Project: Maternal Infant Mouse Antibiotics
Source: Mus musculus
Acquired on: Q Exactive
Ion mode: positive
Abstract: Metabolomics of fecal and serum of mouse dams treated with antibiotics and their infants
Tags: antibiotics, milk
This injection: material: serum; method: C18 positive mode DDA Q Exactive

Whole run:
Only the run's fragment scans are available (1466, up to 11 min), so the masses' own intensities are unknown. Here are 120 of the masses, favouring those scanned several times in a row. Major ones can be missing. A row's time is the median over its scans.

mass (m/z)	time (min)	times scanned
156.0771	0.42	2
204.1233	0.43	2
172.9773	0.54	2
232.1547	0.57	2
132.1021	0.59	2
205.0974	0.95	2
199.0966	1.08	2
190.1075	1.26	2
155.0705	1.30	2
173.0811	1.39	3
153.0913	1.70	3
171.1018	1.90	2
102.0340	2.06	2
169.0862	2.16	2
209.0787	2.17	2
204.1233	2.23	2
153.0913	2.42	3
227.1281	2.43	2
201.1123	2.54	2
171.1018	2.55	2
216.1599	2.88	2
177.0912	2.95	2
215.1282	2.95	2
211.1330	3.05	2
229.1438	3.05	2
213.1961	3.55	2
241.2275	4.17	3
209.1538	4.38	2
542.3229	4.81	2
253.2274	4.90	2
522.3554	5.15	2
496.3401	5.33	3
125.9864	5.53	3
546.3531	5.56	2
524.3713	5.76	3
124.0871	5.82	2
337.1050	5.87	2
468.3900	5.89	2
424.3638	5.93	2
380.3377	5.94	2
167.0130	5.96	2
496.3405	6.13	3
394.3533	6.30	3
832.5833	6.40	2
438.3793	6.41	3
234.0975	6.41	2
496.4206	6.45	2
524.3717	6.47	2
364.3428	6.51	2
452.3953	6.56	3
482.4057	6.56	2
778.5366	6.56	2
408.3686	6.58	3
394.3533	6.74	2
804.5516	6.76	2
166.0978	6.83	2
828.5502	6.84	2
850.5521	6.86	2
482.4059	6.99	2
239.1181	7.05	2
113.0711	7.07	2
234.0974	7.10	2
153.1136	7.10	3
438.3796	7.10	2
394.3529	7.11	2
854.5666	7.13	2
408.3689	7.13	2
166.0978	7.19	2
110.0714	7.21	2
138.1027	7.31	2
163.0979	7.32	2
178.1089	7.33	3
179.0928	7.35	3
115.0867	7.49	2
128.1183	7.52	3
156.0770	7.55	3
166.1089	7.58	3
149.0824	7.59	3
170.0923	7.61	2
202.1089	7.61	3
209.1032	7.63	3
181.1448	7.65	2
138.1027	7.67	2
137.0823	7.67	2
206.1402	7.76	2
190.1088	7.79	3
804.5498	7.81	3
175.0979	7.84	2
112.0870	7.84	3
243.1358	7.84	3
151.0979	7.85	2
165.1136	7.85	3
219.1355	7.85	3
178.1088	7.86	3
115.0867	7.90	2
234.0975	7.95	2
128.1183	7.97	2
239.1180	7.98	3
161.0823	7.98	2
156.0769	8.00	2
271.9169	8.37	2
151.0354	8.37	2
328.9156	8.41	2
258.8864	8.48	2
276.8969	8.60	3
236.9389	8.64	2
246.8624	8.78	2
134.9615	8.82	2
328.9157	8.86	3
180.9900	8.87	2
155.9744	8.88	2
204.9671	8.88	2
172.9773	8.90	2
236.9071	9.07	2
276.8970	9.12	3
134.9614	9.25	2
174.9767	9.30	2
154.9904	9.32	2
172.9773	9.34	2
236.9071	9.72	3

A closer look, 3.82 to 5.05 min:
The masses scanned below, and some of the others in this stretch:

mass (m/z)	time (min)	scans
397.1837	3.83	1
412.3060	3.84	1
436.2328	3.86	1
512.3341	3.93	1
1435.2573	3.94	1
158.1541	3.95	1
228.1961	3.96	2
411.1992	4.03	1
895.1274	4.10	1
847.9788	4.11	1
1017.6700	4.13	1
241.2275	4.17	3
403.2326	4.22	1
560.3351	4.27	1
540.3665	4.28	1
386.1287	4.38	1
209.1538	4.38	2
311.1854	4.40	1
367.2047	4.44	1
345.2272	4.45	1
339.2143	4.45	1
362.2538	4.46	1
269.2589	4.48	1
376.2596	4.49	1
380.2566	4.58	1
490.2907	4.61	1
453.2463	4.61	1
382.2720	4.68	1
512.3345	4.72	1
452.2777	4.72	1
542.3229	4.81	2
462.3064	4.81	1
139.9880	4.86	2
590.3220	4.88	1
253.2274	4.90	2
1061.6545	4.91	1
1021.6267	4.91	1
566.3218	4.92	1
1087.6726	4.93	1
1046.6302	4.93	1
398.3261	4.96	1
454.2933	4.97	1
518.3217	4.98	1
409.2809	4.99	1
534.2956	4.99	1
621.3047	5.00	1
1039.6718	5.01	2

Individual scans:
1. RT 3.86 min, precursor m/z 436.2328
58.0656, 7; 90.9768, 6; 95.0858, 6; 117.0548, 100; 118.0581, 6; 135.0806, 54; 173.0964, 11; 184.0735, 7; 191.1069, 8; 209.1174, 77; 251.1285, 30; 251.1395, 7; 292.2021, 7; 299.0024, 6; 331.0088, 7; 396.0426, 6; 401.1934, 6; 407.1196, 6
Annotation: Likely formula C23H30O7 ([M+NH4]+, ion C23H34NO7+). (p = 0.97). Likely class: Benzene and substituted derivatives.
Fragment ions:
251.1285 C14H19O4+ loss of C9H15NO3
209.1174 C12H17O3+
191.1069 C12H15O2+
173.0964 C12H13O+
135.0806 C9H11O+
117.0548 C5H9O3+
95.0858 C7H11+
Chance of each structure for C23H30O7 [M+NH4]+:
CC(=O)OCC(O)COc1ccc(C(C)(C)c2ccc(OCC(O)CO)cc2)cc1 (in silico) 0.20
CC(=O)OC(CO)COc1ccc(C(C)(C)c2ccc(OCC(O)CO)cc2)cc1 (in silico) 0.04
not listed 0.76

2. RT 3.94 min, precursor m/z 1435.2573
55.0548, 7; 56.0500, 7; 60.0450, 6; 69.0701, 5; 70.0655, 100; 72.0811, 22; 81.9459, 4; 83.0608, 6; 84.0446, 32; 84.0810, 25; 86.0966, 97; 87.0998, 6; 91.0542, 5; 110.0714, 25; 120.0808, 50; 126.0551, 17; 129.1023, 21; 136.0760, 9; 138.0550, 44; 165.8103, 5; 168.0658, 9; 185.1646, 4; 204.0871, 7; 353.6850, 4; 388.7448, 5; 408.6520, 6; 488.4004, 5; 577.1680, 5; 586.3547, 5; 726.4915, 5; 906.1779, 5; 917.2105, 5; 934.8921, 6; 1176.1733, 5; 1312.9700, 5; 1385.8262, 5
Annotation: By mass alone: 168.0658 C8H10NO3+, 138.0550 C7H8NO2+, 136.0760 C8H10NO+, 129.1023 C6H13N2O+, 126.0551 C6H8NO2+, 120.0808 C8H10N+, 110.0714 C5H8N3+, 86.0966 C5H12N+, 84.0810 C5H10N+, 84.0446 C4H6NO+, 83.0608 C4H7N2+, 72.0811 C4H10N+, 70.0655 C4H8N+, 69.0701 C5H9+, 60.0450 C2H6NO+, 56.0500 C3H6N+, 55.0548 C4H7+. Often a marker: 120.0808 (phenylalanine immonium), 110.0714 (histidine immonium), 86.0966 (leucine or isoleucine immonium); isomers are possible. No formula scored well. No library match.

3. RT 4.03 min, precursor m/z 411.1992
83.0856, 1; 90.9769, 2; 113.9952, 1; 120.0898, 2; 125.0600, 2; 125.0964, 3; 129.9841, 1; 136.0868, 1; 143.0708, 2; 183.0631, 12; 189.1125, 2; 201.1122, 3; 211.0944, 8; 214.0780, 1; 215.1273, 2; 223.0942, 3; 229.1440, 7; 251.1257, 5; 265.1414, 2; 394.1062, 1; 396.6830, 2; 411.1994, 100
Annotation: Likely formula C19H32O8 ([M+Na]+, ion C19H32NaO8+). (p = 0.95).
Fragment ions:
411.1994 precursor
265.1414 C13H22NaO4+ loss of C6H10O4
251.1257 C12H20NaO4+ loss of C7H12O4
229.1440 C12H21O4+ loss of C7H11NaO4
223.0942 C10H16NaO4+ loss of C9H16O4
215.1273 C11H19O4+ loss of C8H13NaO4
211.0944 C9H16NaO4+
201.1122 C10H17O4+
189.1125 C9H17O4+
183.0631 C7H12NaO4+
143.0708 C7H11O3+
125.0964 C8H13O+
125.0600 C7H9O2+
113.9952 C4H2O4+•
83.0856 C6H11+

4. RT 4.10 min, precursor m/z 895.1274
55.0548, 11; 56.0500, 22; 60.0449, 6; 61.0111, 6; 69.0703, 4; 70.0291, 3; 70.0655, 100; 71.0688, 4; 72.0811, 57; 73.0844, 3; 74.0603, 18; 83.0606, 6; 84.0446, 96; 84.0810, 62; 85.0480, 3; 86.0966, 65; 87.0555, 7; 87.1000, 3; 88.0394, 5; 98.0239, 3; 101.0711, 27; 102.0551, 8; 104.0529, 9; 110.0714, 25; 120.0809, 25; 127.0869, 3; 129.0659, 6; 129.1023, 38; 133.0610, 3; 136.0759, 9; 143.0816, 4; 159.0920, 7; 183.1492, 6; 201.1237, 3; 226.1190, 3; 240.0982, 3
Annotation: By mass alone: 159.0920 C10H11N2+, 136.0759 C8H10NO+, 129.1023 C6H13N2O+, 129.0659 C5H9N2O2+, 120.0809 C8H10N+, 110.0714 C5H8N3+, 102.0551 C4H8NO2+, 101.0711 C4H9N2O+, 88.0394 C3H6NO2+, 87.0555 C3H7N2O+, 86.0966 C5H12N+, 84.0810 C5H10N+, 84.0446 C4H6NO+, 83.0606 C4H7N2+, 74.0603 C3H8NO+, 72.0811 C4H10N+, 70.0655 C4H8N+, 60.0449 C2H6NO+, 56.0500 C3H6N+, 55.0548 C4H7+. Often a marker: 120.0809 (phenylalanine immonium), 110.0714 (histidine immonium), 86.0966 (leucine or isoleucine immonium); isomers are possible. No formula scored well. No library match.

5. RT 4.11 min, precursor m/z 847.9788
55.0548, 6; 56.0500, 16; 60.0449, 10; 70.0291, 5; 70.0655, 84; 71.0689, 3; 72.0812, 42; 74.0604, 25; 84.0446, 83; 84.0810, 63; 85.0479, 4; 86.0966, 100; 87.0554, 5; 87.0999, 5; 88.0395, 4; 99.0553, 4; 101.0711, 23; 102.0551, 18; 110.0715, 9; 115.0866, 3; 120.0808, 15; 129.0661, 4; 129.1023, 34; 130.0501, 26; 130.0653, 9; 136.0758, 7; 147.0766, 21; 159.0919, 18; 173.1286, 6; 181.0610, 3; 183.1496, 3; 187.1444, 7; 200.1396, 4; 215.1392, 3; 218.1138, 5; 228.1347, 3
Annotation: By mass alone: 173.1286 C8H17N2O2+, 159.0919 C10H11N2+, 147.0766 C5H11N2O3+, 136.0758 C8H10NO+, 130.0653 C9H8N+, 130.0501 C5H8NO3+, 129.1023 C6H13N2O+, 120.0808 C8H10N+, 110.0715 C5H8N3+, 102.0551 C4H8NO2+, 101.0711 C4H9N2O+, 87.0554 C3H7N2O+, 86.0966 C5H12N+, 84.0810 C5H10N+, 84.0446 C4H6NO+, 74.0604 C3H8NO+, 72.0812 C4H10N+, 70.0655 C4H8N+, 60.0449 C2H6NO+, 56.0500 C3H6N+, 55.0548 C4H7+. Often a marker: 159.0919 (tryptophan immonium), 120.0808 (phenylalanine immonium), 86.0966 (leucine or isoleucine immonium); isomers are possible. No formula scored well. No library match.

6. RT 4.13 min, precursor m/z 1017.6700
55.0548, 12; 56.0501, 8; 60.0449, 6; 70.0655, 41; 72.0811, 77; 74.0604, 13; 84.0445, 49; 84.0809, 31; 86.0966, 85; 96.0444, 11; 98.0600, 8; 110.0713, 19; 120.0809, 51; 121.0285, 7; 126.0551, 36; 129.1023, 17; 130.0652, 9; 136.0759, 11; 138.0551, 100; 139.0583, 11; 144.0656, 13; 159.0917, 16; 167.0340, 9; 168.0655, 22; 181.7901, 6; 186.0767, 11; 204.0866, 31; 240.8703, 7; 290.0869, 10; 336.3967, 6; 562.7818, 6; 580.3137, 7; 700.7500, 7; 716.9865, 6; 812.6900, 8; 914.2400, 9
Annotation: By mass alone: 168.0655 C8H10NO3+, 159.0917 C10H11N2+, 144.0656 C6H10NO3+, 138.0551 C7H8NO2+, 136.0759 C8H10NO+, 130.0652 C9H8N+, 129.1023 C6H13N2O+, 126.0551 C6H8NO2+, 120.0809 C8H10N+, 110.0713 C5H8N3+, 98.0600 C5H8NO+, 96.0444 C5H6NO+, 86.0966 C5H12N+, 84.0809 C5H10N+, 84.0445 C4H6NO+, 74.0604 C3H8NO+, 72.0811 C4H10N+, 70.0655 C4H8N+, 60.0449 C2H6NO+, 56.0501 C3H6N+, 55.0548 C4H7+. Often a marker: 159.0917 (tryptophan immonium), 120.0809 (phenylalanine immonium), 110.0713 (histidine immonium); isomers are possible. No formula scored well. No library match.

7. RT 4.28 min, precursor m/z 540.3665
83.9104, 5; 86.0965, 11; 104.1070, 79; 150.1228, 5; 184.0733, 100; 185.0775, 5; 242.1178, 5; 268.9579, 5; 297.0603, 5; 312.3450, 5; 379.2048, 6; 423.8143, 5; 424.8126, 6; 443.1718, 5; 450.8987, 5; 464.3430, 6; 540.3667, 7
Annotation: Tentatively the lipid LPC 18:0;O (C26H54NO8P, [M+H]+). (p = 0.81).
Fragment ions:
540.3667 precursor
242.1178 C15H16NO2+
184.0733 C5H15NO4P+
104.1070 C5H14NO+
86.0965 C5H12N+

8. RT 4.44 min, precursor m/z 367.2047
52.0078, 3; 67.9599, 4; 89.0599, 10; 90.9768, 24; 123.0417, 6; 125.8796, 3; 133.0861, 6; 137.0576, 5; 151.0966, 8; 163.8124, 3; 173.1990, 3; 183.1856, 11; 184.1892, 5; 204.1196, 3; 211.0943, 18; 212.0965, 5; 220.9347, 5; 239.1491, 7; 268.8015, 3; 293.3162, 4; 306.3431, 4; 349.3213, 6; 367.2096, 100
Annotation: By mass alone: 151.0966 C6H15O4+, 133.0861 C6H13O3+, 89.0599 C4H9O2+. Often a marker: 133.0861 (polyethylene glycol unit), 89.0599 (polyethylene glycol unit); isomers are possible. No formula scored well. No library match.

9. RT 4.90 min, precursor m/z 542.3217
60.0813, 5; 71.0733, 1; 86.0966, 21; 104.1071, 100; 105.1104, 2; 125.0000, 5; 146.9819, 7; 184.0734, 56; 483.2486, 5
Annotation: Likely formula C26H50NO7P ([M+Na]+, ion C26H50NNaO7P+). This scan alone may not settle the call. (p = 0.90).
Fragment ions:
483.2486 C23H41NaO7P+ loss of C3H9N
146.9819 C2H5NaO4P+
104.1071 C5H14NO+
86.0966 C5H12N+
60.0813 C3H10N+

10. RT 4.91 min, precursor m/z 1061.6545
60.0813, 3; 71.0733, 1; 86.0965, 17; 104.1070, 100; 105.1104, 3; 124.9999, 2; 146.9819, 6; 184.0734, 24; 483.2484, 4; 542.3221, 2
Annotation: Best ion formula, uncertain: C52H100N2NaO14P2+. (p = 0.58).
Fragment ions:
146.9819 C2H5NaO4P+
104.1070 C5H14NO+
86.0965 C5H12N+

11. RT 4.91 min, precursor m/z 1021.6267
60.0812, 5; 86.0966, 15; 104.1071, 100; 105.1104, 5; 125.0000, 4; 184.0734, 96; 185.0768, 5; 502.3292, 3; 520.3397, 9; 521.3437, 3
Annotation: By mass alone: 104.1071 C5H14NO+, 86.0966 C5H12N+, 60.0812 C3H10N+. Often a marker: 104.1071 (choline); isomers are possible. No formula scored well. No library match.

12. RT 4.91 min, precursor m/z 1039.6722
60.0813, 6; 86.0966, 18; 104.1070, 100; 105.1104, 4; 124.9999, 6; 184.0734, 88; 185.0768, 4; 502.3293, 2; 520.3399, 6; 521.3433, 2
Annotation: Best ion formula, uncertain: C52H101N2O14P2+. (p = 0.80). Likely class: Glycerophospholipids.
Fragment ions:
184.0734 C5H15NO4P+
124.9999 C2H6O4P+
104.1070 C5H14NO+
86.0966 C5H12N+
60.0813 C3H10N+

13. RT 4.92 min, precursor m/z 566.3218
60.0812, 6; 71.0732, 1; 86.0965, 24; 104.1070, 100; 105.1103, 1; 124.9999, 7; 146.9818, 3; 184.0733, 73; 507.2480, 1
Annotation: Likely formula C28H50NO7P ([M+Na]+, ion C28H50NNaO7P+). (p = 0.97).
Fragment ions:
104.1070 C5H14NO+
86.0965 C5H12N+
60.0812 C3H10N+

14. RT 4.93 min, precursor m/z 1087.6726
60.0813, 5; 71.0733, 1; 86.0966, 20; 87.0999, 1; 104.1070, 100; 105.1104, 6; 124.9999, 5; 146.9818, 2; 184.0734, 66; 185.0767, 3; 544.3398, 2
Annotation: Comes out with scan 13, and the two masses fit one molecule, C28H50NO7P, as [M+Na]+ there and [2M+H]+ here. That would make the ion C56H101N2O14P2+.
Fragment ions:
184.0734 C5H15NO4P+
124.9999 C2H6O4P+
104.1070 C5H14NO+
86.0966 C5H12N+
60.0813 C3H10N+

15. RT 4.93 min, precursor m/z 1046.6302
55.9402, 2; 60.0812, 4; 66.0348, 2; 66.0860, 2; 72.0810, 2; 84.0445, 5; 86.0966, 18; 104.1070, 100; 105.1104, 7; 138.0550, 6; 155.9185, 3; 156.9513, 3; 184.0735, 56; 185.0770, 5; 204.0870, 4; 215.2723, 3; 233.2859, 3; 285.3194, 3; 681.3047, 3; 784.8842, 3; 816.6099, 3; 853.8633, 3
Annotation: By mass alone: 138.0550 C7H8NO2+, 104.1070 C5H14NO+, 86.0966 C5H12N+, 84.0445 C4H6NO+. Often a marker: 104.1070 (choline); isomers are possible. No formula scored well. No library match.

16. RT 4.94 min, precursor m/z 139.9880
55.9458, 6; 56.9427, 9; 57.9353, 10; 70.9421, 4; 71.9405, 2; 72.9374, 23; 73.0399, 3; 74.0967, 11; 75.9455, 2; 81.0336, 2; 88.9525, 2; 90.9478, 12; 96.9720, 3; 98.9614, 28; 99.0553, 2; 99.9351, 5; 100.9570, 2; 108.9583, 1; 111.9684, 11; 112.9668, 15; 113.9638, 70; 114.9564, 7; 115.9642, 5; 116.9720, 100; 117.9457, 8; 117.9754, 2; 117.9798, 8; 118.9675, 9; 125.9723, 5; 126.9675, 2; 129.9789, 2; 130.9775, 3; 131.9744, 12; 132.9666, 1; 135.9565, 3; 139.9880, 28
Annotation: Reads as inorganic or metal-containing ion. (p = 0.80)

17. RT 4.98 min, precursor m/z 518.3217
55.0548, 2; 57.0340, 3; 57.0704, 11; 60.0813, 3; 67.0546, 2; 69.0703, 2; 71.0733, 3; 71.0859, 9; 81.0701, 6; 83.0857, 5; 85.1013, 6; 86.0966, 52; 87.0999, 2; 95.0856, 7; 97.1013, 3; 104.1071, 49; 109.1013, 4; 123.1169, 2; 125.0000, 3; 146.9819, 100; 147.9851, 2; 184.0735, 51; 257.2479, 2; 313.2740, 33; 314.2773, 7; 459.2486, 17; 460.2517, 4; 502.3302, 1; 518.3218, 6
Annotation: [M+Na]+ of LPC 16:0, C24H50NO7P; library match, given at the level the spectrum supports.
Fragment ions:
518.3218 precursor
459.2486 C21H41NaO7P+ loss of C3H9N
313.2740 C19H37O3+
146.9819 C2H5NaO4P+
123.1169 C9H15+
109.1013 C8H13+
104.1071 C5H14NO+
97.1013 C7H13+
95.0856 C7H11+
86.0966 C5H12N+
85.1013 C6H13+
83.0857 C6H11+
81.0701 C6H9+
71.0859 C5H11+
69.0703 C5H9+
67.0546 C5H7+
60.0813 C3H10N+
57.0704 C4H9+
57.0340 C3H5O+

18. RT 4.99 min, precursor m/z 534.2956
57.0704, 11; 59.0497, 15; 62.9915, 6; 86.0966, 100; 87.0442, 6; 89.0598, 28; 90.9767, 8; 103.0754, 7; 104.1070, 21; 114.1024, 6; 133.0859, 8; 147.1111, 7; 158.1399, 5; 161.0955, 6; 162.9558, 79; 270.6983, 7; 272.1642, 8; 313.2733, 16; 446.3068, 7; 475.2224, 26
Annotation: Comes out with scan 17, and together they fit one molecule, C24H50NO7P, as [M+Na]+ there and [M+K]+ here. That would make the ion C24H50KNO7P+.
Fragment ions:
475.2224 C21H41KO7P+ loss of C3H9N
313.2733 C19H37O3+
272.1642 C17H22NO2+
162.9558 C2H5KO4P+
161.0955 C11H13O+
104.1070 C5H14NO+
103.0754 C5H11O2+
87.0442 C4H7O2+
86.0966 C5H12N+
59.0497 C3H7O+
57.0704 C4H9+

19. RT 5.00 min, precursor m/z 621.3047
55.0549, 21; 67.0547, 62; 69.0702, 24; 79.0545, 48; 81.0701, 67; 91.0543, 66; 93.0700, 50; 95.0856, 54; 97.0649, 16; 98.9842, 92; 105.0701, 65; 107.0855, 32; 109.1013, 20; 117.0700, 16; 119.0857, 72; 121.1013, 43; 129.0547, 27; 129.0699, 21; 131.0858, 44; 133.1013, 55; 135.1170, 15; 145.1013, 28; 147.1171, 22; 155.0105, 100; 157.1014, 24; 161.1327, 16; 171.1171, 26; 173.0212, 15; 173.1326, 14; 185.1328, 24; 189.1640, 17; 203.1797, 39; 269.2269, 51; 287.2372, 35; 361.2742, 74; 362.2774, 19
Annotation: Tentatively the lipid LPI 20:4 (C29H49O12P, [M+H]+). (p = 0.64).
Fragment ions:
361.2742 C23H37O3+
287.2372 C20H31O+
269.2269 C20H29+
203.1797 C15H23+
189.1640 C14H21+
185.1328 C14H17+
173.1326 C13H17+
173.0212 C3H10O6P+
171.1171 C13H15+
161.1327 C12H17+
157.1014 C12H13+
155.0105 C3H8O5P+
147.1171 C11H15+
145.1013 C11H13+
135.1170 C10H15+
133.1013 C10H13+
131.0858 C10H11+
129.0699 C10H9+
129.0547 C6H9O3+
121.1013 C9H13+
119.0857 C9H11+
117.0700 C9H9+
109.1013 C8H13+
107.0855 C8H11+
105.0701 C8H9+
98.9842 H4O4P+
97.0649 C6H9O+
95.0856 C7H11+
93.0700 C7H9+
91.0543 C7H7+
81.0701 C6H9+
79.0545 C6H7+
69.0702 C5H9+
67.0547 C5H7+
55.0549 C4H7+

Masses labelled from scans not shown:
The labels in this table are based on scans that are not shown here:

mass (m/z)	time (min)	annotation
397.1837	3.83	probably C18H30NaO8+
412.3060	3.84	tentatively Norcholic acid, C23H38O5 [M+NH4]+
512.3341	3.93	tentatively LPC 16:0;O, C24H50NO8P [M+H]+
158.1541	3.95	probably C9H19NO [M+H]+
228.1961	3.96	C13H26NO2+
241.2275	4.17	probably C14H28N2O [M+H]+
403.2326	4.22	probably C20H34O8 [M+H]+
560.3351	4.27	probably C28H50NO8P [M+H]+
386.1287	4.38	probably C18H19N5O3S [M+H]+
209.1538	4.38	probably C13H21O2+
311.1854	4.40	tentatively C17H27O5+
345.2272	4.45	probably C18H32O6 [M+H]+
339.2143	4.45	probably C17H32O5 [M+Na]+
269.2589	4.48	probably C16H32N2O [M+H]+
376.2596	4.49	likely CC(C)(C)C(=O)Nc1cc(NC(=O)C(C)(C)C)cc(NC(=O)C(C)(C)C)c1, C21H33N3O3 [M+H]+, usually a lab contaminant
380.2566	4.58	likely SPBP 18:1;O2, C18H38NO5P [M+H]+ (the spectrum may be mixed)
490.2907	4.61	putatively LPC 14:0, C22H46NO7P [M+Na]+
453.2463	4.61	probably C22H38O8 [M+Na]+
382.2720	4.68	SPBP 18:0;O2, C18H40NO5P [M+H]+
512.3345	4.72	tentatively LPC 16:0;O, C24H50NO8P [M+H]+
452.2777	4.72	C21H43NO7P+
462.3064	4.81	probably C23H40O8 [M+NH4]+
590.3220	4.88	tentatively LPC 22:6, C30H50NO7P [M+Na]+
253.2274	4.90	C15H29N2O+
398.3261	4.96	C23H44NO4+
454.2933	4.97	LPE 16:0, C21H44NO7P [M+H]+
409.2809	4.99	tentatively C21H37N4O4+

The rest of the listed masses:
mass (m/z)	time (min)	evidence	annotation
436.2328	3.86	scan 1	probably C23H30O7 [M+NH4]+
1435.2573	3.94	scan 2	unlabelled
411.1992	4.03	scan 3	probably C19H32O8 [M+Na]+
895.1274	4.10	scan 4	unlabelled
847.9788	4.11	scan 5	unlabelled
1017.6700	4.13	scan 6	unlabelled
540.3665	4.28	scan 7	tentatively LPC 18:0;O, C26H54NO8P [M+H]+
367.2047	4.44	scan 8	unlabelled
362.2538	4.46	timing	probably [M+NH4]+ of the molecule that gives 345.2272 (C18H32O6)
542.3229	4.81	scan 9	probably C26H50NO7P [M+Na]+
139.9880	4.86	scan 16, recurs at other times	probably an inorganic or metal-containing ion (perhaps background, or a peak's tail)
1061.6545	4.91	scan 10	tentatively C52H100N2NaO14P2+
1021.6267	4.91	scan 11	unlabelled
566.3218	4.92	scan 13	probably C28H50NO7P [M+Na]+
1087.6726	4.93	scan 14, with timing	probably [2M+H]+ of the molecule that gives 566.3218 (C28H50NO7P)
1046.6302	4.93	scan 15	unlabelled
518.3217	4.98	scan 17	putatively LPC 16:0, C24H50NO7P [M+Na]+
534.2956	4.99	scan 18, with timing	probably [M+K]+ of the molecule that gives 518.3217 (putatively LPC 16:0)
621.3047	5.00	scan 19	tentatively LPI 20:4, C29H49O12P [M+H]+
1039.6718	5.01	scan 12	tentatively C52H101N2O14P2+

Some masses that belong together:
- At 4.45 min, 2 masses probably come from one molecule, C18H32O6: 345.2272 [M+H]+ and 362.2538 [M+NH4]+.
- At 4.92 min, 2 masses probably come from one molecule, C28H50NO7P: 566.3218 [M+Na]+ and 1087.6726 [2M+H]+.
- At 4.98 min, 2 masses probably come from one molecule, putatively LPC 16:0 (C24H50NO7P): 518.3217 [M+Na]+ and 534.2956 [M+K]+.